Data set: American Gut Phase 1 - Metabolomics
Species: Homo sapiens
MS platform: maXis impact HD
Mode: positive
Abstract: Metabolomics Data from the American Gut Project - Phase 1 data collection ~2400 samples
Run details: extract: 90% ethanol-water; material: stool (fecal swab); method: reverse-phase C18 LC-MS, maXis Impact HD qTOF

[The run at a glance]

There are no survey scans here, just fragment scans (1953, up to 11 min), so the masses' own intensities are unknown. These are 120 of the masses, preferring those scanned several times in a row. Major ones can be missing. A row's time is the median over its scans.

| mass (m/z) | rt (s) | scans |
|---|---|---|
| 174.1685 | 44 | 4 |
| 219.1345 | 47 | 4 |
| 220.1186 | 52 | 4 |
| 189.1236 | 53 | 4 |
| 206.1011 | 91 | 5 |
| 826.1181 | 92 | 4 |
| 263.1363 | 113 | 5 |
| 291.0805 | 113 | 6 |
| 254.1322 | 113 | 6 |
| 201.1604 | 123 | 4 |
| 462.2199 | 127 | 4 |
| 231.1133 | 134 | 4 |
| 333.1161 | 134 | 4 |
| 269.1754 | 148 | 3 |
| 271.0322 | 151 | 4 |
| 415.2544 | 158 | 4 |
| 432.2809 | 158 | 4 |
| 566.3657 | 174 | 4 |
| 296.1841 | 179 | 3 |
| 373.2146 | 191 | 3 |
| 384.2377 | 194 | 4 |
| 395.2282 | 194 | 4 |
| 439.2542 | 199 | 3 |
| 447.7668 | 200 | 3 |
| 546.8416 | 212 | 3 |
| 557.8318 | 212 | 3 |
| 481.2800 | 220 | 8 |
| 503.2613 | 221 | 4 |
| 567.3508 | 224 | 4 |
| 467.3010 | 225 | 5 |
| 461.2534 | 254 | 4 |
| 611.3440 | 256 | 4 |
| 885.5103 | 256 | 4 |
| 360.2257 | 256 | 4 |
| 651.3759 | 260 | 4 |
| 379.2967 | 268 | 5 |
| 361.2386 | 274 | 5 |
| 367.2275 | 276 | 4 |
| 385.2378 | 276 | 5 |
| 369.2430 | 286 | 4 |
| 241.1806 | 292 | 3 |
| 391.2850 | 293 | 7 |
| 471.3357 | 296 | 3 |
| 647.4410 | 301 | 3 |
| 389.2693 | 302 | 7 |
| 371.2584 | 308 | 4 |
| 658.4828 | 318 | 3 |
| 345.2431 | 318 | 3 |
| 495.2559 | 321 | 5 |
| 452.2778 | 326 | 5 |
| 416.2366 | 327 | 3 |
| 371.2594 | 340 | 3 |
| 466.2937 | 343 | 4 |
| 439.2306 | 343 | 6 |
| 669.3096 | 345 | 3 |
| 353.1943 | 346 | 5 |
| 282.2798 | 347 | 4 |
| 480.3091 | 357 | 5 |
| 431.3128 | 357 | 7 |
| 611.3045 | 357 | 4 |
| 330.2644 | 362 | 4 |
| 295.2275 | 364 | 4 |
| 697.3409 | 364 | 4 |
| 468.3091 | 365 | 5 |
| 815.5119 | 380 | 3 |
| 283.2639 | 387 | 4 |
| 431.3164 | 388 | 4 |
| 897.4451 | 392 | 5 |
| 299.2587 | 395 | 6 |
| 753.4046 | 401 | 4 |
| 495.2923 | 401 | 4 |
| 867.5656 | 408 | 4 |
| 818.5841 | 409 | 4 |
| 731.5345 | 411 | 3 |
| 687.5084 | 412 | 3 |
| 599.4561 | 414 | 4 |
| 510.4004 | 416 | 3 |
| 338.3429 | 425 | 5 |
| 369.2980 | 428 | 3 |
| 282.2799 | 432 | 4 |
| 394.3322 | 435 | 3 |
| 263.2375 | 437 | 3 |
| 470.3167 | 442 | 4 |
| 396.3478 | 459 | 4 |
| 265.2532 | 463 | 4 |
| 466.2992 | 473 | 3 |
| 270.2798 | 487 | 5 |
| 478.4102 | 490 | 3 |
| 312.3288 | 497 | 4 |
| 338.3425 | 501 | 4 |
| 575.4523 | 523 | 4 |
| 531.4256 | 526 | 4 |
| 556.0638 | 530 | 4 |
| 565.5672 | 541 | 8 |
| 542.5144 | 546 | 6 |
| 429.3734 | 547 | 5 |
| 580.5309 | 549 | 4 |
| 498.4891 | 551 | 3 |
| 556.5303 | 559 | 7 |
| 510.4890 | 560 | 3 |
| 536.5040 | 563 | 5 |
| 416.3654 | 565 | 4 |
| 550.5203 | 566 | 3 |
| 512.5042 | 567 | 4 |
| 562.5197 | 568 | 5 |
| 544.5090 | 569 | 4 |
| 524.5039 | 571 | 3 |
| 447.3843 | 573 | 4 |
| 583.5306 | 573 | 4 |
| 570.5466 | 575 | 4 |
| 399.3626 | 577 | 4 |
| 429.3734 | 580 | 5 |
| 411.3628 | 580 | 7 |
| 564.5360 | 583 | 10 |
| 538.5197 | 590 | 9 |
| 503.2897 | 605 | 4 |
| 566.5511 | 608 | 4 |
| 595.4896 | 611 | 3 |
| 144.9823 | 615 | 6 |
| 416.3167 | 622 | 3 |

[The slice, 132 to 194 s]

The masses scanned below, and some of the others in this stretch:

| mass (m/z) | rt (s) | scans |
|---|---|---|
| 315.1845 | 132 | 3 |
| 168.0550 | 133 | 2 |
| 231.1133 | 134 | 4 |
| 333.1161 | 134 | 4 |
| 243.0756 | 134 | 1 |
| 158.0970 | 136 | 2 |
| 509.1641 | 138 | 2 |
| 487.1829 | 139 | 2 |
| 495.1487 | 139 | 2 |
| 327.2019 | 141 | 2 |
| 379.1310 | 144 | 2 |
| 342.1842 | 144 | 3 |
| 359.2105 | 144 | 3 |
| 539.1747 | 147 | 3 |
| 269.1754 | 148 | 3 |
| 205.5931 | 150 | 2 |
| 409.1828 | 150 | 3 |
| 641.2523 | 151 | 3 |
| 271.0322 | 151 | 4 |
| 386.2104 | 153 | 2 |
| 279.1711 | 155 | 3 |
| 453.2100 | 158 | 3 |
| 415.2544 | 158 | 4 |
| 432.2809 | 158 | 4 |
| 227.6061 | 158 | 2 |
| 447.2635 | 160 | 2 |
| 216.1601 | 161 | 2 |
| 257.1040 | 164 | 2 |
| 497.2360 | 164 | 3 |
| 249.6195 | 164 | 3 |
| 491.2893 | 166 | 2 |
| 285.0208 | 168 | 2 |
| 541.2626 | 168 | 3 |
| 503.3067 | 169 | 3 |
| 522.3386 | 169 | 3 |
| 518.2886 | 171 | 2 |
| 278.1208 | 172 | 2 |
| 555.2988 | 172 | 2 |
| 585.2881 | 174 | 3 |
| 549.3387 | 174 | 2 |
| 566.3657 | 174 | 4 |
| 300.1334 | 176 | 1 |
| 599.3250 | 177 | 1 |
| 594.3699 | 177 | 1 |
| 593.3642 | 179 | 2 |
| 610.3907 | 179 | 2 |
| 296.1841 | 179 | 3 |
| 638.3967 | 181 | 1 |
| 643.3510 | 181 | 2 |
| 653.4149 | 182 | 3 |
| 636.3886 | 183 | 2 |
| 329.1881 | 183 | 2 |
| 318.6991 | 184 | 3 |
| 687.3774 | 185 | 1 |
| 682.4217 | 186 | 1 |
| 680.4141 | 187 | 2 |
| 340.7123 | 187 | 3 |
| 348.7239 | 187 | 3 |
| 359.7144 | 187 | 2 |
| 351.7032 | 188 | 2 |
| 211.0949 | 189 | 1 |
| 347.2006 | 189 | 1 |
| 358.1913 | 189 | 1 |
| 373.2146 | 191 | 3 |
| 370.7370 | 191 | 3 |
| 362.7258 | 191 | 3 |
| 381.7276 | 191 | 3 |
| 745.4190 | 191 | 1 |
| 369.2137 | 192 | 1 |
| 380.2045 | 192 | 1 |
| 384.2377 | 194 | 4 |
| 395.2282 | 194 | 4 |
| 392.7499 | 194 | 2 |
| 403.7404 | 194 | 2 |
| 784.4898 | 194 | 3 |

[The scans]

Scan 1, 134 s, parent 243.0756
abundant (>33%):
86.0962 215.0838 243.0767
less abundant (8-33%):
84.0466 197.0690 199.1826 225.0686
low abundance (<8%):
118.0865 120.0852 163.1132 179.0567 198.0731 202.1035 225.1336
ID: Tentative composition C13H11N2O3+. A better scan would help confirm this.

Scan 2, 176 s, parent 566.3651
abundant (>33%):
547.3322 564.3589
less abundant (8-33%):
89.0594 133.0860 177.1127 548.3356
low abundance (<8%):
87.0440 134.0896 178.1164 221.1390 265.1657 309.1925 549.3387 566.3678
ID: By mass alone: 133.0860 C6H13O3+, 89.0594 C4H9O2+. Possible markers: 133.0860 (polyethylene glycol unit), 89.0594 (polyethylene glycol unit).

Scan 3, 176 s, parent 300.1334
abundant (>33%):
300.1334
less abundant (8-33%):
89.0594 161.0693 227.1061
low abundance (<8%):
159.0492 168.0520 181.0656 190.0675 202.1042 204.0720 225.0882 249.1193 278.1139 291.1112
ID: Tentatively EIPA, CCN(c1nc(N)c(C(=O)N=C(N)N)nc1Cl)C(C)C (C11H18ClN7O, [M+H]+).

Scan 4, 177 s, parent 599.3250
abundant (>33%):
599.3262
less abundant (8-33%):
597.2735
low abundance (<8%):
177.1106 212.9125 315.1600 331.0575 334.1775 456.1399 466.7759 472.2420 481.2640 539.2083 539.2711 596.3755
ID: Tentative composition C25H52NaO14+. This ion alone may not settle the call.

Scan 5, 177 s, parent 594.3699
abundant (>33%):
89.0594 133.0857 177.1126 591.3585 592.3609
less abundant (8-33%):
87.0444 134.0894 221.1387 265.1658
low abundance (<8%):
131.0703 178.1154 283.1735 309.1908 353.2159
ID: C25H56NO14+; most likely C25H52O14 as [M+NH4]+. No structure assigned. Estimated probability 0.89. Class: Organooxygen compounds.
Peak formulas, by exact mass:
87.0444: C4H7O2+
89.0594: C4H9O2+
131.0703: C6H11O3+
133.0857: C6H13O3+
177.1126: C8H17O4+
221.1387: C10H21O5+
309.1908: C14H29O7+
Chance of each structure for C25H52O14 [M+NH4]+:
OCCOCCOCCOCCOCCOCCOCCOCCOCCOCCOCCOCCOCO (in silico) 8%
OCCOCCOCCOCCOCCOCCOCCOCCOCCOCCOCCOCC(O)CO (in silico) 5%
other 87%

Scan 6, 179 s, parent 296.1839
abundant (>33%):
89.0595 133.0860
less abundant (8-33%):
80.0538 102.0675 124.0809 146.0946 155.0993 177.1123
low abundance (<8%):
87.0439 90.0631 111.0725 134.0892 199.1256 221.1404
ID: By mass alone: 133.0860 C6H13O3+, 89.0595 C4H9O2+. Possible markers: 133.0860 (polyethylene glycol unit), 89.0595 (polyethylene glycol unit).

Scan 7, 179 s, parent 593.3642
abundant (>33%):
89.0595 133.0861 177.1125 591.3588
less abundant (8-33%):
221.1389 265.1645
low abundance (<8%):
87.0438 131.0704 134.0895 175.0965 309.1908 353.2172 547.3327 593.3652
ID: By mass alone: 133.0861 C6H13O3+, 89.0595 C4H9O2+, 87.0438 C4H7O2+. Possible markers: 133.0861 (polyethylene glycol unit), 89.0595 (polyethylene glycol unit).

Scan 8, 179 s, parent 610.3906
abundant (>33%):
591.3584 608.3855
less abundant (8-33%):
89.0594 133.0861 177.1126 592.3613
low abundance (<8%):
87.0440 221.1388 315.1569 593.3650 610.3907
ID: By mass alone: 133.0861 C6H13O3+, 89.0594 C4H9O2+. Possible markers: 133.0861 (polyethylene glycol unit), 89.0594 (polyethylene glycol unit).

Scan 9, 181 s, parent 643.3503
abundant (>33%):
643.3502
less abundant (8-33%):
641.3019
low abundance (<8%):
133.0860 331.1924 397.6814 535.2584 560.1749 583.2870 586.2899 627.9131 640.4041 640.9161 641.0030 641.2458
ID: Tentative composition C27H56NaO15+. This ion alone may not settle the call.

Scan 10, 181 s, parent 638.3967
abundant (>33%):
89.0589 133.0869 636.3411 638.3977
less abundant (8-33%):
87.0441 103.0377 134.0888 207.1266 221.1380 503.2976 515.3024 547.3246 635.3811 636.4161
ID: Tentative composition C27H60NO15+. A better scan would help confirm this.

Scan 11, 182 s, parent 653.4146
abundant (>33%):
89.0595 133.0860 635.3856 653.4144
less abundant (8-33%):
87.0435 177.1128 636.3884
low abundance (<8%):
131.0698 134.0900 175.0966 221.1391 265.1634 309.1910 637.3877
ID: By mass alone: 133.0860 C6H13O3+, 89.0595 C4H9O2+, 87.0435 C4H7O2+. Possible markers: 133.0860 (polyethylene glycol unit), 89.0595 (polyethylene glycol unit).

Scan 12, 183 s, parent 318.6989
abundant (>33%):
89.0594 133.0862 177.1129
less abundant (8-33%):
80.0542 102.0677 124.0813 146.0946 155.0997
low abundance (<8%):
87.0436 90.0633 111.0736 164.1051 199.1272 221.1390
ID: By mass alone: 89.0594 C4H9O2+, 87.0436 C4H7O2+. Possible markers: 89.0594 (polyethylene glycol unit).

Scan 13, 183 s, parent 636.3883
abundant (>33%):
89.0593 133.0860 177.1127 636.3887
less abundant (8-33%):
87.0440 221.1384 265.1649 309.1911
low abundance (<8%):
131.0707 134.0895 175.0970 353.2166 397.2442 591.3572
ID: By mass alone: 133.0860 C6H13O3+, 131.0707 C6H11O3+, 89.0593 C4H9O2+, 87.0440 C4H7O2+. Possible markers: 133.0860 (polyethylene glycol unit), 89.0593 (polyethylene glycol unit).

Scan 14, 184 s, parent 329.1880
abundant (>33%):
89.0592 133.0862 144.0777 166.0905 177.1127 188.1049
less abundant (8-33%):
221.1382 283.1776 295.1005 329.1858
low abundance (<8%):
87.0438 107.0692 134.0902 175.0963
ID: By mass alone: 133.0862 C6H13O3+, 89.0592 C4H9O2+, 87.0438 C4H7O2+. Possible markers: 133.0862 (polyethylene glycol unit), 89.0592 (polyethylene glycol unit). Formula candidates: C17H30O4P+, score 0.22.

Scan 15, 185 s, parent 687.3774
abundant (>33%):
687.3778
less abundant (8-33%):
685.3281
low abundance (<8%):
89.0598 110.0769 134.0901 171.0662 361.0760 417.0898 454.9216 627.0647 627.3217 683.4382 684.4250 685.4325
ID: Tentative composition C29H60NaO16+. This ion alone may not settle the call.

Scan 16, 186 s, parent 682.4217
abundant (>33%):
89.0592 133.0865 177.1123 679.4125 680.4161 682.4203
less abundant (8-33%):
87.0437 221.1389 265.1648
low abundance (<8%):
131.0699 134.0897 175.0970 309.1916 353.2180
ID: C29H64NO16+; most likely C29H60O16 as [M+NH4]+. No structure assigned. Estimated probability 0.85. Class: Organooxygen compounds.
Peak formulas, by exact mass:
87.0437: C4H7O2+
89.0592: C4H9O2+
131.0699: C6H11O3+
133.0865: C6H13O3+
175.0970: C8H15O4+
177.1123: C8H17O4+
221.1389: C10H21O5+
265.1648: C12H25O6+
309.1916: C14H29O7+
353.2180: C16H33O8+

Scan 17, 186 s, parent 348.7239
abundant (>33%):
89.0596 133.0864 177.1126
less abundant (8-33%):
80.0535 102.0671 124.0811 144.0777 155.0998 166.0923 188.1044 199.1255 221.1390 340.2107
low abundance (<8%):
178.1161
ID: By mass alone: 133.0864 C6H13O3+, 89.0596 C4H9O2+. Possible markers: 133.0864 (polyethylene glycol unit), 89.0596 (polyethylene glycol unit).

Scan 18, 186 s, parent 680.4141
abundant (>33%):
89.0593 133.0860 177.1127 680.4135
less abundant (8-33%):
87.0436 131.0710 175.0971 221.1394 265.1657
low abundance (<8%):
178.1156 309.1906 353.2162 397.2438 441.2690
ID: Tentatively HO-PEG15-OH, OCCOCCOCCOCCOCCOCCOCCOCCOCCOCCOCCOCCOCCOCCOCCO (C30H62O16, [M+H]+). What was isolated is the M+1 isotope of that ion. Estimated probability 0.63.

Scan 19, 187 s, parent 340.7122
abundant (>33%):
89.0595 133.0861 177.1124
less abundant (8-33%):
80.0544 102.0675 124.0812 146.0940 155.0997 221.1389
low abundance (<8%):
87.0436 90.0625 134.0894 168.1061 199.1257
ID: By mass alone: 133.0861 C6H13O3+, 89.0595 C4H9O2+, 87.0436 C4H7O2+. Possible markers: 133.0861 (polyethylene glycol unit), 89.0595 (polyethylene glycol unit).

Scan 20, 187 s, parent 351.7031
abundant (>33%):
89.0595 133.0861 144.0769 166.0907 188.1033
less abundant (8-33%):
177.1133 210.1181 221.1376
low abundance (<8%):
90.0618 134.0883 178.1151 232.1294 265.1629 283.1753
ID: By mass alone: 144.0769 C5H10N3O2+, 133.0861 C6H13O3+, 89.0595 C4H9O2+. Possible markers: 133.0861 (polyethylene glycol unit), 89.0595 (polyethylene glycol unit).

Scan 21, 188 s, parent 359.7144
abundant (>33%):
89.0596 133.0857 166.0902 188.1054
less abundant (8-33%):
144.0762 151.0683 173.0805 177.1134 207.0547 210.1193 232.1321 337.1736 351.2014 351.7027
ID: By mass alone: 144.0762 C5H10N3O2+, 133.0857 C6H13O3+, 89.0596 C4H9O2+. Possible markers: 133.0857 (polyethylene glycol unit), 89.0596 (polyethylene glycol unit).

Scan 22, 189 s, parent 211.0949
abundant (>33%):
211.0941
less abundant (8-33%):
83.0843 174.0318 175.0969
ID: Tentative composition C9H16NaO4+. This ion alone may not settle the call.

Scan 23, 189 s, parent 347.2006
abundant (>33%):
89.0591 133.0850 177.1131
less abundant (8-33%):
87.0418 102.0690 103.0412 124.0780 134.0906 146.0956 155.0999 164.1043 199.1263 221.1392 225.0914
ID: Likely magnesium adduct ion: MgC18H31N2OS+. Estimated probability 0.64.

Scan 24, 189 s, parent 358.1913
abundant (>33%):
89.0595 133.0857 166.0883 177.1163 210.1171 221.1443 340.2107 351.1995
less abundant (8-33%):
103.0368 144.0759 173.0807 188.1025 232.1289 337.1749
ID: By mass alone: 133.0857 C6H13O3+, 89.0595 C4H9O2+. Possible markers: 133.0857 (polyethylene glycol unit), 89.0595 (polyethylene glycol unit).

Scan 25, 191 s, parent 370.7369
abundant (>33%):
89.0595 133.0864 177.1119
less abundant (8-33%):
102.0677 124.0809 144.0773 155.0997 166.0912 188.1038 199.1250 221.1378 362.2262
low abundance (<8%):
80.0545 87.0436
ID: By mass alone: 133.0864 C6H13O3+, 89.0595 C4H9O2+, 87.0436 C4H7O2+. Possible markers: 133.0864 (polyethylene glycol unit), 89.0595 (polyethylene glycol unit).

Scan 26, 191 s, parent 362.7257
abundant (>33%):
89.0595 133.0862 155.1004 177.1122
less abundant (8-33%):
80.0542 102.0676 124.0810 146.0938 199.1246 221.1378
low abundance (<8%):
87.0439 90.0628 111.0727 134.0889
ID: By mass alone: 133.0862 C6H13O3+, 89.0595 C4H9O2+, 87.0439 C4H7O2+. Possible markers: 133.0862 (polyethylene glycol unit), 89.0595 (polyethylene glycol unit).

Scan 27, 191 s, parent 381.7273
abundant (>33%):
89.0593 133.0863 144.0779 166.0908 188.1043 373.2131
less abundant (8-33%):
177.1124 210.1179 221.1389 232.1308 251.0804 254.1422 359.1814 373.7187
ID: By mass alone: 133.0863 C6H13O3+, 89.0593 C4H9O2+. Possible markers: 133.0863 (polyethylene glycol unit), 89.0593 (polyethylene glycol unit).

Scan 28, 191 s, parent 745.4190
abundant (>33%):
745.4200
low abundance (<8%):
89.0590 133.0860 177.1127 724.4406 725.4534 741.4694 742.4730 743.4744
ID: Tentative composition C32H66NaO17+. A better scan would help confirm this.

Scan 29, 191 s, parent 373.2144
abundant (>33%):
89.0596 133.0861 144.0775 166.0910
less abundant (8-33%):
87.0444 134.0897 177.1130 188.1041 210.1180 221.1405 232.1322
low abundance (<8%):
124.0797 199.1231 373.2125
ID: Likely magnesium adduct ion: MgC11H33N4O8+. Estimated probability 0.58.

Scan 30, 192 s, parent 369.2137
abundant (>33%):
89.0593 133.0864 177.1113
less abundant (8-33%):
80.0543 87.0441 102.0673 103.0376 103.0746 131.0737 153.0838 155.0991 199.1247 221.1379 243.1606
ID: Likely magnesium adduct ion: MgC15H36NO5Cl+. Estimated probability 0.52.

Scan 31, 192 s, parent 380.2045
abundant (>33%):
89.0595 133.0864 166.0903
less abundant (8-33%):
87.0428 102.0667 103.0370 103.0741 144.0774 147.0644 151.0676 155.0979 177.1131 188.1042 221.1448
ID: Likely magnesium adduct ion: MgC17H30N3O5+. Estimated probability 0.62.

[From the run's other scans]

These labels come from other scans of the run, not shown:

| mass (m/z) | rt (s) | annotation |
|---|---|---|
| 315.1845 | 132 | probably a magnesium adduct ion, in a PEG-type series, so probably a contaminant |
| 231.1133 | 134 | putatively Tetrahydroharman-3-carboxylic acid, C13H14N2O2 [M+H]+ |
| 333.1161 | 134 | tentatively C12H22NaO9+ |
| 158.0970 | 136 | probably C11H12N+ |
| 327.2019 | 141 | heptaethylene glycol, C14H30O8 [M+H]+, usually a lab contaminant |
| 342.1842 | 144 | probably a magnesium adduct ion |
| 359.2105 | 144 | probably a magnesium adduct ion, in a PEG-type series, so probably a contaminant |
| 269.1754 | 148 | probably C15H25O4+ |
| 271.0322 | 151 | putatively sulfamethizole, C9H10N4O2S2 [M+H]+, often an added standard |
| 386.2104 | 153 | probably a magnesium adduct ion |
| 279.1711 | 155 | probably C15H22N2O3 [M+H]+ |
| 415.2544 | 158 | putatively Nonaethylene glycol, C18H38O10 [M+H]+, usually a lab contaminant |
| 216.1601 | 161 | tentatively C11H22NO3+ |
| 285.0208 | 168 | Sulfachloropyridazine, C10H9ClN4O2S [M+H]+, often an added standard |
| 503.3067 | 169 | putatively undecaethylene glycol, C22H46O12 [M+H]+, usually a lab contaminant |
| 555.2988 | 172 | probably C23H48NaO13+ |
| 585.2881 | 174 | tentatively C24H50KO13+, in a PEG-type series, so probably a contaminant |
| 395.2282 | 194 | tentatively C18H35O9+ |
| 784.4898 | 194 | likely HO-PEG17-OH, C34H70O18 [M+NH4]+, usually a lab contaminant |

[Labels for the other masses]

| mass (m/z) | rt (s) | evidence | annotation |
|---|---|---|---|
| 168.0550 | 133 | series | probably an ethoxylated polymer, one of a series 44.026 Da apart in neutral mass |
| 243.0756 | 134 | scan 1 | tentatively C13H11N2O3+ |
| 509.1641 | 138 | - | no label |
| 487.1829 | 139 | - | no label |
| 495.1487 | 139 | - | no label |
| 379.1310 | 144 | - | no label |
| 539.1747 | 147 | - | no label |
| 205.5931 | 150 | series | probably an ethoxylated polymer, one of a series 44.026 Da apart in neutral mass |
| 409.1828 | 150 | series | probably an ethoxylated polymer, one of a series 44.026 Da apart in neutral mass |
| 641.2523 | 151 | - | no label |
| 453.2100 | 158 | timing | probably [M+K]+ of the molecule that gives 415.2544 (putatively Nonaethylene glycol), usually a lab contaminant |
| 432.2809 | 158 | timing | probably [M+NH4]+ of the molecule that gives 415.2544 (putatively Nonaethylene glycol), usually a lab contaminant |
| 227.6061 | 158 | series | probably an ethoxylated polymer, one of a series 44.026 Da apart in neutral mass |
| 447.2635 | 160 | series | probably an ethoxylated polymer, one of a series 44.026 Da apart in neutral mass |
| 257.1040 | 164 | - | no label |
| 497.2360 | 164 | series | probably an ethoxylated polymer, one of a series 44.026 Da apart in neutral mass |
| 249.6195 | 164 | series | probably an ethoxylated polymer, one of a series 44.026 Da apart in neutral mass |
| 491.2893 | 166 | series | probably an ethoxylated polymer, one of a series 44.026 Da apart in neutral mass |
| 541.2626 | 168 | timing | probably [M+K]+ of the molecule that gives 503.3067 (putatively undecaethylene glycol), usually a lab contaminant |
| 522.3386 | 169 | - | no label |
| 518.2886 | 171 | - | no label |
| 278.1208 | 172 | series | probably an ethoxylated polymer, one of a series 44.026 Da apart in neutral mass |
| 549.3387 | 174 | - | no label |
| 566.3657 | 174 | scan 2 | no label |
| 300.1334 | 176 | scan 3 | tentatively EIPA, C11H18ClN7O [M+H]+ |
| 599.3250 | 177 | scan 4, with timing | probably [M+Na]+ of the molecule that gives 594.3699 (C25H52O14) |
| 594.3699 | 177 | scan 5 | probably C25H52O14 [M+NH4]+ |
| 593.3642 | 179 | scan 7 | no label |
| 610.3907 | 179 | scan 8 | no label |
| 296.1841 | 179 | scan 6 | no label |
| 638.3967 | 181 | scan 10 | tentatively C27H60NO15+ |
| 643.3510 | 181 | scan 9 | tentatively C27H56NaO15+ |
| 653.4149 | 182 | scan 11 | no label |
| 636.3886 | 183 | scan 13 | no label |
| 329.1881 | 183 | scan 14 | no label |
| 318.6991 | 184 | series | probably an ethoxylated polymer, one of a series 44.026 Da apart in neutral mass |
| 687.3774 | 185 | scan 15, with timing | probably [M+Na]+ of the molecule that gives 682.4217 (C29H60O16) |
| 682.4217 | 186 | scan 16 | probably C29H60O16 [M+NH4]+ |
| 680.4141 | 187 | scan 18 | perhaps an isotope peak of C30H63O16+ |
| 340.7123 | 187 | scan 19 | no label |
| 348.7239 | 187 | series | probably an ethoxylated polymer, one of a series 44.026 Da apart in neutral mass |
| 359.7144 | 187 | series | probably an ethoxylated polymer, one of a series 44.026 Da apart in neutral mass |
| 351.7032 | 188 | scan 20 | no label |
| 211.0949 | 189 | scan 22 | tentatively C9H16NaO4+ |
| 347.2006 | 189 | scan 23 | probably a magnesium adduct ion, in a PEG-type series, so probably a contaminant |
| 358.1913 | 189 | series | probably an ethoxylated polymer, one of a series 44.026 Da apart in neutral mass |
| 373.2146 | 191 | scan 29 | probably a magnesium adduct ion |
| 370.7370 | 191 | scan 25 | no label |
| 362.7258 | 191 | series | probably an ethoxylated polymer, one of a series 44.026 Da apart in neutral mass |
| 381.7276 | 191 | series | probably an ethoxylated polymer, one of a series 44.026 Da apart in neutral mass |
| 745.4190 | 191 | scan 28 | tentatively C32H66NaO17+ |
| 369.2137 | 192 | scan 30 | probably a magnesium adduct ion, in a PEG-type series, so probably a contaminant |
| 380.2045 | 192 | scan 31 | probably a magnesium adduct ion, in a PEG-type series, so probably a contaminant |
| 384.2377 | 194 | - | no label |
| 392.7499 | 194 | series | probably an ethoxylated polymer, one of a series 44.026 Da apart in neutral mass |
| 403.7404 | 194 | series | probably an ethoxylated polymer, one of a series 44.026 Da apart in neutral mass |

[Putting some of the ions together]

- At 158 s, 3 masses probably come from one molecule, putatively Nonaethylene glycol (C18H38O10), usually a lab contaminant: 415.2544 [M+H]+, 432.2809 [M+NH4]+ and 453.2100 [M+K]+.
- At 169 s, 2 masses probably come from one molecule, putatively undecaethylene glycol (C22H46O12), usually a lab contaminant: 503.3067 [M+H]+ and 541.2626 [M+K]+.
- At 177 s, 2 masses probably come from one molecule, C25H52O14: 594.3699 [M+NH4]+ and 599.3250 [M+Na]+.
- At 186 s, 2 masses probably come from one molecule, C29H60O16: 682.4217 [M+NH4]+ and 687.3774 [M+Na]+.